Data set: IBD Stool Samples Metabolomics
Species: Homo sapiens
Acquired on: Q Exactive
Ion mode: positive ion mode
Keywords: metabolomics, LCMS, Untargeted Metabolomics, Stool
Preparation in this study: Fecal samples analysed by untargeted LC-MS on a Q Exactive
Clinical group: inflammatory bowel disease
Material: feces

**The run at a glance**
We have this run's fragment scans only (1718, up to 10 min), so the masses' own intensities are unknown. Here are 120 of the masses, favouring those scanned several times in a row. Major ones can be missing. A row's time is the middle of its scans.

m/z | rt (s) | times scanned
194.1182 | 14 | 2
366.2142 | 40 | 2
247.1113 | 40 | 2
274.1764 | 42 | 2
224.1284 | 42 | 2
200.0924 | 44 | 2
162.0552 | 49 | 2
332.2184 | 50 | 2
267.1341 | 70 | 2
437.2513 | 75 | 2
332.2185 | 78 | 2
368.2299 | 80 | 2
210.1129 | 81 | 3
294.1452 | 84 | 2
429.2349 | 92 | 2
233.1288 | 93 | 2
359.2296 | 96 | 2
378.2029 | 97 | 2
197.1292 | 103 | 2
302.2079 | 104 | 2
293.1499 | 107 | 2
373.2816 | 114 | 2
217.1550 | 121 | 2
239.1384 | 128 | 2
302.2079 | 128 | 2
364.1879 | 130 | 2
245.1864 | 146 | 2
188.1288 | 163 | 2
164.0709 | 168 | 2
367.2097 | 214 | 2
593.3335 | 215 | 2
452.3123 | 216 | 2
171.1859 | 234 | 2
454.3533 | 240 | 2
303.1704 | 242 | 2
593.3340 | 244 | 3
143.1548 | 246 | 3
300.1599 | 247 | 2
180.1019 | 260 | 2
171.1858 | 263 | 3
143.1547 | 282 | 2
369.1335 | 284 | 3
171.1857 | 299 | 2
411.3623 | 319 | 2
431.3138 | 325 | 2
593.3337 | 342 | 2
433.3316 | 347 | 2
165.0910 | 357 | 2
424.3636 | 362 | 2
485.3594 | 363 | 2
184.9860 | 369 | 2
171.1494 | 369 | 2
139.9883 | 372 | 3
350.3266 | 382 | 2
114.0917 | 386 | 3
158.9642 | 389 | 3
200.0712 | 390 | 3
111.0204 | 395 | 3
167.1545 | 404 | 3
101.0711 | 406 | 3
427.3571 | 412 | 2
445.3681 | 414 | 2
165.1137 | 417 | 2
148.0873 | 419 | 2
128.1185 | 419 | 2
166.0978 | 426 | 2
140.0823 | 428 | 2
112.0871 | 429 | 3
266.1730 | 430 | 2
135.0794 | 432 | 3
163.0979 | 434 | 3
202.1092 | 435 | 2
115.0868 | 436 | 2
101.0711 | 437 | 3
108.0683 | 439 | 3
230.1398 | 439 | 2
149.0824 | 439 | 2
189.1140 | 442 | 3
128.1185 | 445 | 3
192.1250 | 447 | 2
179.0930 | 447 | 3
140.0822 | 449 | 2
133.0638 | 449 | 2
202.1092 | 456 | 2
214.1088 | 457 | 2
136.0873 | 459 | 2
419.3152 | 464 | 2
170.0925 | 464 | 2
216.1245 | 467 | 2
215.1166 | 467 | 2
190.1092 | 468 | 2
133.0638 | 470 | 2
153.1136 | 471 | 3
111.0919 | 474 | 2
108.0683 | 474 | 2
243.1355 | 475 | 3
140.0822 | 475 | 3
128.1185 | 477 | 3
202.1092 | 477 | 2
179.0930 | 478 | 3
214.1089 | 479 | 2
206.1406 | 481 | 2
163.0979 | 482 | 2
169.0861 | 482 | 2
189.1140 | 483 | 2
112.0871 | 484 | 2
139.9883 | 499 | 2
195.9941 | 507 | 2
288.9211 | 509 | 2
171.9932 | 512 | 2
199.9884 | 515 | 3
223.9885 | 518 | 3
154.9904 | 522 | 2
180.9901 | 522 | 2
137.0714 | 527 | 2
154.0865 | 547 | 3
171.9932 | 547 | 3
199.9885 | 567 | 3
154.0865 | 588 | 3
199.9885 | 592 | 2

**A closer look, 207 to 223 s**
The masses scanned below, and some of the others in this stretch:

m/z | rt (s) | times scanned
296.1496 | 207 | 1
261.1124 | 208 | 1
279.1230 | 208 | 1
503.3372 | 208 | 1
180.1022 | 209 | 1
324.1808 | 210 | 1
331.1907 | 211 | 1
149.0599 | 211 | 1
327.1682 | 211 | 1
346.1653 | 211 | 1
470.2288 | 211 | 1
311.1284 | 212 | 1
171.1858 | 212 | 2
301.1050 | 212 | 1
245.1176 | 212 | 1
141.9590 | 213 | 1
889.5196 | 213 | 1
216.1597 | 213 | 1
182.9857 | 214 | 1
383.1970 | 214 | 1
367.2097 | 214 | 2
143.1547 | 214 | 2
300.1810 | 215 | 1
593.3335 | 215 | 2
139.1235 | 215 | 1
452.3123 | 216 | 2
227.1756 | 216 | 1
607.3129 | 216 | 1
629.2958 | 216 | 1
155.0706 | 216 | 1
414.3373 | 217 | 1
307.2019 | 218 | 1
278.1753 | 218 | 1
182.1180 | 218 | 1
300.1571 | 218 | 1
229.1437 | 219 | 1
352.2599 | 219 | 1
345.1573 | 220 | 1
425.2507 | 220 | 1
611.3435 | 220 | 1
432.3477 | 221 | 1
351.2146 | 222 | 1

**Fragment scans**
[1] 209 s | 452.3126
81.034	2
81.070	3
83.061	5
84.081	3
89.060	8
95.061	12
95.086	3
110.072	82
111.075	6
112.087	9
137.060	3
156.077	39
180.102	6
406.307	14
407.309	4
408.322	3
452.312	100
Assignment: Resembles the [M+H]+ spectrum of FA 18:2 amide of histidine (m/z 418.3064); the precursor differs by +H2O2. Ion C24H42N3O5+, neutral C24H41N3O5. Treat the relationship as a lead only.
Peak formulas, by exact mass:
  81.070 C6H9+
  83.061 C4H7N2+
  95.061 C5H7N2+
  95.086 C7H11+
  110.072 C5H8N3+
  112.087 C5H10N3+
  156.077 C6H10N3O2+
  406.307 C23H40N3O3+ (loss of CH2O2)
  452.312 C24H42N3O5+ (precursor)

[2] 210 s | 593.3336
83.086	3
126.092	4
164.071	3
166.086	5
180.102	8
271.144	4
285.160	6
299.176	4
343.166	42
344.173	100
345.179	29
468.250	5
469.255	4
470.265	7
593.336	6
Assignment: C33H45N4O6+; most likely C33H44N4O6 as [M+H]+. No structure assigned. Class: Tetrapyrroles and derivatives.
Candidates for C33H44N4O6 [M+H]+, with the chance of each:
  16% CCC1=C(C)C(Cc2[nH]c(C=C3N=C(CC4NC(=O)C(C)C4CC)C(C)=C3CCC(=O)O)c(CCC(=O)O)c2C)NC1=O (in silico)
  84% other
Peak formulas, by exact mass:
  126.092 C7H12NO+
  166.086 C9H12NO2+
  180.102 C10H14NO2+
  285.160 C17H21N2O2+
  299.176 C18H23N2O2+
  343.166 C19H23N2O4+
  344.173 C19H24N2O4+•
  468.250 C26H34N3O5+
  470.265 C26H36N3O5+
  593.336 C33H45N4O6+ (precursor)

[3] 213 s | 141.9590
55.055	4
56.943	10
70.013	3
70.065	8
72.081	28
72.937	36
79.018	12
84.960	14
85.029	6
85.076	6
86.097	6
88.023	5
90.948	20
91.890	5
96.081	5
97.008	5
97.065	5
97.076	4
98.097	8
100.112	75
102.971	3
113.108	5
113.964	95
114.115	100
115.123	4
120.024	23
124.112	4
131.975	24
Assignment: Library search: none. No formula scored well. Mass differences fit CO to 113.964.

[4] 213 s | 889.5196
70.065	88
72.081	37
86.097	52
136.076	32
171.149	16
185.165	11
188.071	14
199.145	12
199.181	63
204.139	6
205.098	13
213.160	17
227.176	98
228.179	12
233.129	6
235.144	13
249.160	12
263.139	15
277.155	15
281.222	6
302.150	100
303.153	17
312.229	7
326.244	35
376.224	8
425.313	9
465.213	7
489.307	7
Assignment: Tentatively CC(C)CC(N)C(=O)NC(CC(C)C)C(=O)NC(C(=O)NC(C(=O)NC(Cc1ccc(O)cc1)C(=O)N1CCCC1C(=O)NC(Cc1c[nH]c2ccccc12)C(=O)O)C(C)C)C(C)C or a related isomer (C47H68N8O9, [M+H]+).
Peak formulas, by exact mass:
  70.065 C4H8N+
  72.081 C4H10N+
  86.097 C5H12N+
  136.076 C8H10NO+
  171.149 C9H19N2O+
  185.165 C10H21N2O+
  188.071 C11H10NO2+
  199.145 C10H19N2O2+
  199.181 C11H23N2O+
  204.139 C13H18NO+
  205.098 C11H13N2O2+
  213.160 C11H21N2O2+
  227.176 C12H23N2O2+
  233.129 C13H17N2O2+
  235.144 C13H19N2O2+
  249.160 C14H21N2O2+
  263.139 C14H19N2O3+
  277.155 C15H21N2O3+
  281.222 C16H29N2O2+
  302.150 C16H20N3O3+
  312.229 C16H30N3O3+
  326.244 C17H32N3O3+
  376.224 C20H30N3O4+

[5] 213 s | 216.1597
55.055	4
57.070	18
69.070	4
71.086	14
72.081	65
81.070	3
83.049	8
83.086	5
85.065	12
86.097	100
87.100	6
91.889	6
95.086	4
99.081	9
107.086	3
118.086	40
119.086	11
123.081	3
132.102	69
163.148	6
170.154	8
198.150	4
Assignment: C11H22NO3+; most likely C11H21NO3 as [M+H]+. No structure assigned. Class: Carboxylic acids and derivatives.
Peak formulas, by exact mass:
  55.055 C4H7+
  57.070 C4H9+
  69.070 C5H9+
  71.086 C5H11+
  72.081 C4H10N+
  83.049 C5H7O+
  83.086 C6H11+
  85.065 C5H9O+
  86.097 C5H12N+
  99.081 C6H11O+
  118.086 C5H12NO2+ (loss of C6H10O)
  119.086 C9H11+
  132.102 C6H14NO2+ (loss of C5H8O)
  170.154 C10H20NO+ (loss of CH2O2)
  198.150 C11H20NO2+ (loss of H2O)

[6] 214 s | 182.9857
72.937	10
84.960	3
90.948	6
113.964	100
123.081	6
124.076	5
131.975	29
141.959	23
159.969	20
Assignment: Reads as inorganic or metal-containing ion.

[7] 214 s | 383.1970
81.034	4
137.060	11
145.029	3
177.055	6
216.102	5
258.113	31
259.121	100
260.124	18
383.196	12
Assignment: Tentative composition C22H27N2O4+.
Peak formulas, by exact mass:
  137.060 C8H9O2+
  177.055 C10H9O3+
  216.102 C13H14NO2+
  258.113 C15H16NO3+
  259.121 C15H17NO3+•
  383.196 C22H27N2O4+ (precursor)

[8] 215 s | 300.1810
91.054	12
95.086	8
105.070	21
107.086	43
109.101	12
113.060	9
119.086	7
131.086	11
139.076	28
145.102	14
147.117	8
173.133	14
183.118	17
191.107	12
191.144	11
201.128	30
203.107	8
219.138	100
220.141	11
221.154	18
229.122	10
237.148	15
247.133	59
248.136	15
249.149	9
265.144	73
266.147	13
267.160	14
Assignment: The ion is C15H26NO5+.
Peak formulas, by exact mass:
  91.054 C7H7+
  95.086 C7H11+
  105.070 C8H9+
  107.086 C8H11+
  109.101 C8H13+
  113.060 C6H9O2+
  119.086 C9H11+
  131.086 C10H11+
  139.076 C8H11O2+
  145.102 C11H13+
  147.117 C11H15+
  173.133 C13H17+
  183.118 C14H15+
  191.107 C12H15O2+
  191.144 C13H19O+
  201.128 C14H17O+
  203.107 C13H15O2+
  219.138 C14H19O2+
  221.154 C14H21O2+ (loss of CH5NO3)
  229.122 C15H17O2+
  237.148 C14H21O3+ (loss of CH5NO2)
  247.133 C15H19O3+ (loss of 2 H2O + NH3)
  265.144 C15H21O4+ (loss of H2O + NH3)

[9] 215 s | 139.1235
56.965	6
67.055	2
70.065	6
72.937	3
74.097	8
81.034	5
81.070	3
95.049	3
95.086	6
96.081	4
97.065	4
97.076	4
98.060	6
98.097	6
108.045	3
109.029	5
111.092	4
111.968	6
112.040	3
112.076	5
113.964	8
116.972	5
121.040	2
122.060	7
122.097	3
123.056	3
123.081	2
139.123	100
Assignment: Tentative composition C8H15N2+. The call may need more than this one scan.

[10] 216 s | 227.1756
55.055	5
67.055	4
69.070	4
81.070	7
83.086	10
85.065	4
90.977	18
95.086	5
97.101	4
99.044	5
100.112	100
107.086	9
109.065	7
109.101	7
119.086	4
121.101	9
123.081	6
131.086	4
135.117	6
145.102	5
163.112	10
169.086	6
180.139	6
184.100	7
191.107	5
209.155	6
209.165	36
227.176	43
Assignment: The ion is C12H23N2O2+.
Peak formulas, by exact mass:
  55.055 C4H7+
  81.070 C6H9+
  83.086 C6H11+
  95.086 C7H11+
  99.044 C5H7O2+
  100.112 C6H14N+
  107.086 C8H11+
  109.065 C7H9O+
  109.101 C8H13+
  121.101 C9H13+
  123.081 C8H11O+
  135.117 C10H15+ (loss of C2H8N2O2)
  145.102 C11H13+
  163.112 C11H15O+
  180.139 C11H18NO+ (loss of CH5NO)
  209.165 C12H21N2O+ (loss of H2O)
  227.176 C12H23N2O2+ (precursor)

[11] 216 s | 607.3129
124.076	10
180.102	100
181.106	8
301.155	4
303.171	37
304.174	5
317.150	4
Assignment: Tentative composition C33H43N4O7+. Class: Tetrapyrroles and derivatives.
Peak formulas, by exact mass:
  124.076 C7H10NO+
  180.102 C10H14NO2+
  303.171 C17H23N2O3+

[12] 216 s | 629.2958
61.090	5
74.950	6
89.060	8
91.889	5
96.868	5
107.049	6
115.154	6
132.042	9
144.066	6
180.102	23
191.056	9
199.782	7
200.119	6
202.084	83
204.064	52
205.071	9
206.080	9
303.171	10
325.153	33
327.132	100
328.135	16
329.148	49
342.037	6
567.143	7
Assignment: Tentative composition C33H42N4NaO7+. Class: Tetrapyrroles and derivatives.
Peak formulas, by exact mass:
  107.049 C7H7O+
  132.042 C6H7NNaO+
  144.066 C6H10NO3+
  180.102 C10H14NO2+
  191.056 C7H11O6+
  200.119 C12H14N3+
  202.084 C10H13NNaO2+
  204.064 C9H11NNaO3+
  205.071 C8H13O6+
  206.080 C9H13NNaO3+
  303.171 C17H23N2O3+
  325.153 C17H22N2NaO3+
  327.132 C16H20N2NaO4+
  329.148 C16H22N2NaO4+

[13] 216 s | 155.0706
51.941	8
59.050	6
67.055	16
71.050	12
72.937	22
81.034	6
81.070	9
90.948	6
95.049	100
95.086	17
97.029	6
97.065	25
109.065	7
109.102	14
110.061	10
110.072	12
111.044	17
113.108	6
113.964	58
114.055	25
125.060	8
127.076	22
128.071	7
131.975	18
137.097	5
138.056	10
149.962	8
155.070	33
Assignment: C8H11O3+; most likely C8H10O3 as [M+H]+. No structure assigned.
Peak formulas, by exact mass:
  59.050 C3H7O+ (loss of C5H4O2)
  67.055 C5H7+ (loss of C3H4O3)
  71.050 C4H7O+ (loss of C4H4O2)
  81.034 C5H5O+ (loss of C3H6O2)
  81.070 C6H9+ (loss of C2H2O3)
  95.049 C6H7O+ (loss of C2H4O2)
  97.029 C5H5O2+ (loss of C3H6O)
  97.065 C6H9O+ (loss of C2H2O2)
  109.065 C7H9O+ (loss of CH2O2)
  111.044 C6H7O2+ (loss of C2H4O)
  125.060 C7H9O2+ (loss of CH2O)
  127.076 C7H11O2+ (loss of CO)
  155.070 C8H11O3+ (precursor)

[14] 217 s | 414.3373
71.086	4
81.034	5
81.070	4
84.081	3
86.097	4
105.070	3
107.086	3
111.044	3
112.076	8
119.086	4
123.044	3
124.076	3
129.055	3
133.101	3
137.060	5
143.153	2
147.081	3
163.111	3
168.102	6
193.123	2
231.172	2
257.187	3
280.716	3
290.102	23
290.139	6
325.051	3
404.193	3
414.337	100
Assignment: Tentative composition C27H44NO2+.
Candidates for C27H43NO2 [M+H]+, with the chance of each:
  34% Rubijervine, CC1CCC2C(C)C3C(CC4C5CC=C6CC(O)CCC6(C)C5CC(O)C43C)N2C1
  66% other
Peak formulas, by exact mass:
  71.086 C5H11+
  81.034 C5H5O+
  81.070 C6H9+
  84.081 C5H10N+
  86.097 C5H12N+
  105.070 C8H9+
  107.086 C8H11+
  111.044 C6H7O2+
  112.076 C6H10NO+
  119.086 C9H11+
  123.044 C7H7O2+
  124.076 C7H10NO+
  133.101 C10H13+
  137.060 C8H9O2+
  147.081 C10H11O+
  163.111 C11H15O+
  168.102 C9H14NO2+
  193.123 C12H17O2+
  414.337 C27H44NO2+ (precursor)

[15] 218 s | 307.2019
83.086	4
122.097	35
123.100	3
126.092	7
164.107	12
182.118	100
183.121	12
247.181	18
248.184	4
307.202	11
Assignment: Tentative composition C17H27N2O3+.
Peak formulas, by exact mass:
  122.097 C8H12N+
  126.092 C7H12NO+
  164.107 C10H14NO+
  182.118 C10H16NO2+
  247.181 C15H23N2O+ (loss of C2H4O2)
  307.202 C17H27N2O3+ (precursor)

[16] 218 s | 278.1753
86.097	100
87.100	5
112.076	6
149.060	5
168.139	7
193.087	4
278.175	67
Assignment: Likely O=C(CCCCc1ccc(O)c(O)c1)N1CCCCC1 (C16H23NO3, [M+H]+). Class: Piperidines.
Candidates for C16H23NO3 [M+H]+, with the chance of each:
  80% O=C(CCCCc1ccc(O)c(O)c1)N1CCCCC1
  20% other
Peak formulas, by exact mass:
  86.097 C5H12N+
  112.076 C6H10NO+
  149.060 C9H9O2+
  168.139 C10H18NO+
  193.087 C11H13O3+ (loss of C5H11N)
  278.175 C16H24NO3+ (precursor)

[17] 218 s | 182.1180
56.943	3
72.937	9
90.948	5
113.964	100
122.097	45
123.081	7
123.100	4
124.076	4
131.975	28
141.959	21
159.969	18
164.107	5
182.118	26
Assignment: The ion is C10H16NO2+. A better scan would help confirm this. Much of the strong signal is not assigned to this ion.

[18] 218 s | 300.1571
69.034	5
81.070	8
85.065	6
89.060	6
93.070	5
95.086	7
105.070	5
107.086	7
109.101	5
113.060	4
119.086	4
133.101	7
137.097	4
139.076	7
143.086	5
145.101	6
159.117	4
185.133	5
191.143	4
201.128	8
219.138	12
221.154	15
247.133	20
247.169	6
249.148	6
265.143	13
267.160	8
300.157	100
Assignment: Elutes with scan 16, and the two masses fit one molecule, C16H23NO3, as [M+H]+ there and [M+Na]+ here. Likely O=C(CCCCc1ccc(O)c(O)c1)N1CCCCC1 (C16H23NO3, [M+Na]+). Class: Piperidines. Another ion of the same compound would help confirm this.
Peak formulas, by exact mass:
  69.034 C4H5O+
  81.070 C6H9+
  85.065 C5H9O+
  93.070 C7H9+
  95.086 C7H11+
  105.070 C8H9+
  107.086 C8H11+
  109.101 C8H13+
  113.060 C6H9O2+
  119.086 C9H11+
  133.101 C10H13+
  137.097 C9H13O+
  139.076 C8H11O2+
  143.086 C11H11+
  145.101 C11H13+
  159.117 C12H15+
  185.133 C14H17+
  191.143 C13H19O+
  201.128 C14H17O+ (loss of C2H6NNaO2)
  219.138 C14H19O2+ (loss of C2H4NNaO)
  221.154 C14H21O2+ (loss of C2H2NNaO)
  247.133 C15H19O3+ (loss of CH4NNa)
  247.169 C16H23O2+ (loss of NNaO)
  249.148 C15H21O3+ (loss of CH2NNa)
  300.157 C16H23NNaO3+ (precursor)

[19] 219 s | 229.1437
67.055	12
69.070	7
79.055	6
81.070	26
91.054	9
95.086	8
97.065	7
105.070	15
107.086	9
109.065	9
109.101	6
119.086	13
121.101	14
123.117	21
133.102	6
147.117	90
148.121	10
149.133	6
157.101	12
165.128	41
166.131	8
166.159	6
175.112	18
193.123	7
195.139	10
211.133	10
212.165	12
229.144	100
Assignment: C12H20O4, [M+H]+: FA 12:2;O2 or an isomer (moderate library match). Class: fatty acid.
Peak formulas, by exact mass:
  67.055 C5H7+
  69.070 C5H9+
  79.055 C6H7+
  81.070 C6H9+
  91.054 C7H7+
  95.086 C7H11+
  97.065 C6H9O+
  105.070 C8H9+
  107.086 C8H11+
  109.065 C7H9O+
  109.101 C8H13+
  119.086 C9H11+
  121.101 C9H13+
  123.117 C9H15+
  133.102 C10H13+
  147.117 C11H15+
  157.101 C12H13+
  165.128 C11H17O+ (loss of CH2O2 + H2O)
  175.112 C12H15O+ (loss of 3 H2O)
  193.123 C12H17O2+ (loss of 2 H2O)
  229.144 C12H21O4+ (precursor)

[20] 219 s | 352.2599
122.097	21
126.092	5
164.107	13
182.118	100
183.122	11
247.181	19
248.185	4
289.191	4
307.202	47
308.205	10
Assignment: Tentative composition C19H34N3O3+.
Peak formulas, by exact mass:
  122.097 C8H12N+
  126.092 C7H12NO+
  164.107 C10H14NO+
  182.118 C10H16NO2+
  247.181 C15H23N2O+
  307.202 C17H27N2O3+ (loss of C2H7N)

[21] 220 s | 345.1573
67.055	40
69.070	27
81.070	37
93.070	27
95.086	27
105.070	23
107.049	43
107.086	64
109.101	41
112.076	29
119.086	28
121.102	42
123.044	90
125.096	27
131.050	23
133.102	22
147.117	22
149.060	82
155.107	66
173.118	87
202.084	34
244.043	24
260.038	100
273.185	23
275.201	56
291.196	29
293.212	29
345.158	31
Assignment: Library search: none. No formula scored well. Low-mass fragments fit 173.118 C9H17O3+, 155.107 C9H15O2+, 147.117 C11H15+, 133.102 C10H13+, 125.096 C8H13O+, 123.044 C7H7O2+, 121.102 C9H13+, 119.086 C9H11+, 112.076 C6H10NO+, 109.101 C8H13+, 107.086 C8H11+, 107.049 C7H7O+, 105.070 C8H9+, 95.086 C7H11+, 93.070 C7H9+, 81.070 C6H9+, 69.070 C5H9+, 67.055 C5H7+.

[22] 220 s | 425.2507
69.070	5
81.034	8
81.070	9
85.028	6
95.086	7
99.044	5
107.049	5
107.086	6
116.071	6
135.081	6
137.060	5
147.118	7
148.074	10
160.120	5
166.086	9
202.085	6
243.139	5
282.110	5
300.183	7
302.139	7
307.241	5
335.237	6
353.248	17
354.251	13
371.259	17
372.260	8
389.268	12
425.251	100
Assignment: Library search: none. No formula scored well. Low-mass fragments fit 147.118 C11H15+, 137.060 C8H9O2+, 135.081 C9H11O+, 116.071 C5H10NO2+, 107.086 C8H11+, 107.049 C7H7O+, 99.044 C5H7O2+, 95.086 C7H11+, 85.028 C4H5O2+, 81.070 C6H9+, 81.034 C5H5O+, 69.070 C5H9+.

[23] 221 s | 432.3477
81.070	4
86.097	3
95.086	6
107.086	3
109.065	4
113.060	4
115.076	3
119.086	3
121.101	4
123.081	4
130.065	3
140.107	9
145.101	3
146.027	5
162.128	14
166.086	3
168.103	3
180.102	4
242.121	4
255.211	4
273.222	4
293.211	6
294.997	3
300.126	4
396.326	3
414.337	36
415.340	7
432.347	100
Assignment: C27H46NO3+; most likely C27H45NO3 as [M+H]+. No structure assigned. Class: Steroids and steroid derivatives.
Peak formulas, by exact mass:
  81.070 C6H9+
  86.097 C5H12N+
  95.086 C7H11+
  107.086 C8H11+
  109.065 C7H9O+
  113.060 C6H9O2+
  115.076 C6H11O2+
  119.086 C9H11+
  121.101 C9H13+
  123.081 C8H11O+
  130.065 C9H8N+
  140.107 C8H14NO+
  145.101 C11H13+
  162.128 C11H16N+
  166.086 C9H12NO2+
  168.103 C9H14NO2+
  180.102 C10H14NO2+
  255.211 C19H27+
  273.222 C19H29O+
  293.211 C18H29O3+
  396.326 C27H42NO+ (loss of 2 H2O)
  414.337 C27H44NO2+ (loss of H2O)
  432.347 C27H46NO3+ (precursor)

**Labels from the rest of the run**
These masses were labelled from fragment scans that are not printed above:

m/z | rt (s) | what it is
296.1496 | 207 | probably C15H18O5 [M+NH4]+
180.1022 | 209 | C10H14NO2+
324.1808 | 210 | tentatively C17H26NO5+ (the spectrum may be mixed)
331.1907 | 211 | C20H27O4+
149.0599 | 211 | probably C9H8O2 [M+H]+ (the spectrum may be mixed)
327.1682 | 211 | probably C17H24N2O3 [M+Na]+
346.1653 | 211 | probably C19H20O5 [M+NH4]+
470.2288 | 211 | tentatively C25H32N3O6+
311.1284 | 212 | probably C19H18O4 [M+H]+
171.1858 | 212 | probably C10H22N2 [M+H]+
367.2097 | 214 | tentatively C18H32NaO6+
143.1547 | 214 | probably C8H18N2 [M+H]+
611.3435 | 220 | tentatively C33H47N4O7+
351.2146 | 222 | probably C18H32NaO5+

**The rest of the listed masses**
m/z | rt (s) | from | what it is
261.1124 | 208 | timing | probably [M+H-H2O]+ of the molecule that gives 296.1496 (C15H18O5)
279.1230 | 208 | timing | probably [M+H]+ of the molecule that gives 296.1496 (C15H18O5)
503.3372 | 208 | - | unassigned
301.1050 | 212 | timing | probably [M+Na]+ of the molecule that gives 296.1496 (C15H18O5)
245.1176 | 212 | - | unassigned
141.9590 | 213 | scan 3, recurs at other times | unassigned (perhaps background, or a peak's tail)
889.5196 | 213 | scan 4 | tentatively CC(C)CC(N)C(=O)NC(CC(C)C)C(=O)NC(C(=O)NC(C(=O)NC(Cc1ccc(O)cc1)C(=O)N1CCCC1C(=O)NC(Cc1c[nH]c2ccccc12)C(=O)O)C(C)C)C(C)C or an isomer, C47H68N8O9 [M+H]+
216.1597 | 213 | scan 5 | probably C11H21NO3 [M+H]+
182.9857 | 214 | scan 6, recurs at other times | probably an inorganic or metal-containing ion (perhaps background, or a peak's tail)
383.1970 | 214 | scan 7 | tentatively C22H27N2O4+
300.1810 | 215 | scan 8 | C15H26NO5+
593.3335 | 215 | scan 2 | probably C33H44N4O6 [M+H]+
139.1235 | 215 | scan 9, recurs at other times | tentatively C8H15N2+ (perhaps background, or a peak's tail)
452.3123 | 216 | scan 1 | probably C24H41N3O5 [M+H]+
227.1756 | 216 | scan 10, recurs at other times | C12H23N2O2+ (perhaps background, or a peak's tail)
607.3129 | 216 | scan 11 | tentatively C33H43N4O7+
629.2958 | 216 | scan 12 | tentatively C33H42N4NaO7+
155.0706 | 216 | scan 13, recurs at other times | probably C8H10O3 [M+H]+ (perhaps background, or a peak's tail)
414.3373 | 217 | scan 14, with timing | probably [M+H-H2O]+ of the molecule that gives 432.3477 (C27H45NO3)
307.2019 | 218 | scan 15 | tentatively C17H27N2O3+
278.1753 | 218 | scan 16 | likely O=C(CCCCc1ccc(O)c(O)c1)N1CCCCC1, C16H23NO3 [M+H]+
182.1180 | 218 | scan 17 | probably C10H16NO2+ (the spectrum may be mixed)
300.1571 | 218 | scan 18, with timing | probably [M+Na]+ of the molecule that gives 278.1753 (likely O=C(CCCCc1ccc(O)c(O)c1)N1CCCCC1)
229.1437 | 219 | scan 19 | tentatively FA 12:2;O2 or an isomer, C12H20O4 [M+H]+
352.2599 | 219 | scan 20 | tentatively C19H34N3O3+
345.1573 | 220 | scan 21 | unassigned
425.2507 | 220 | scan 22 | unassigned
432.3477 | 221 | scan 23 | probably C27H45NO3 [M+H]+

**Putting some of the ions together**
- At 207 s, 4 masses probably come from one molecule, C15H18O5: 296.1496 [M+NH4]+, 279.1230 [M+H]+, 301.1050 [M+Na]+ and 261.1124 [M+H-H2O]+.
- At 218 s, 2 masses probably come from one molecule, likely O=C(CCCCc1ccc(O)c(O)c1)N1CCCCC1 (C16H23NO3): 278.1753 [M+H]+ and 300.1571 [M+Na]+.
- At 221 s, 2 masses probably come from one molecule, C27H45NO3: 432.3477 [M+H]+ and 414.3373 [M+H-H2O]+.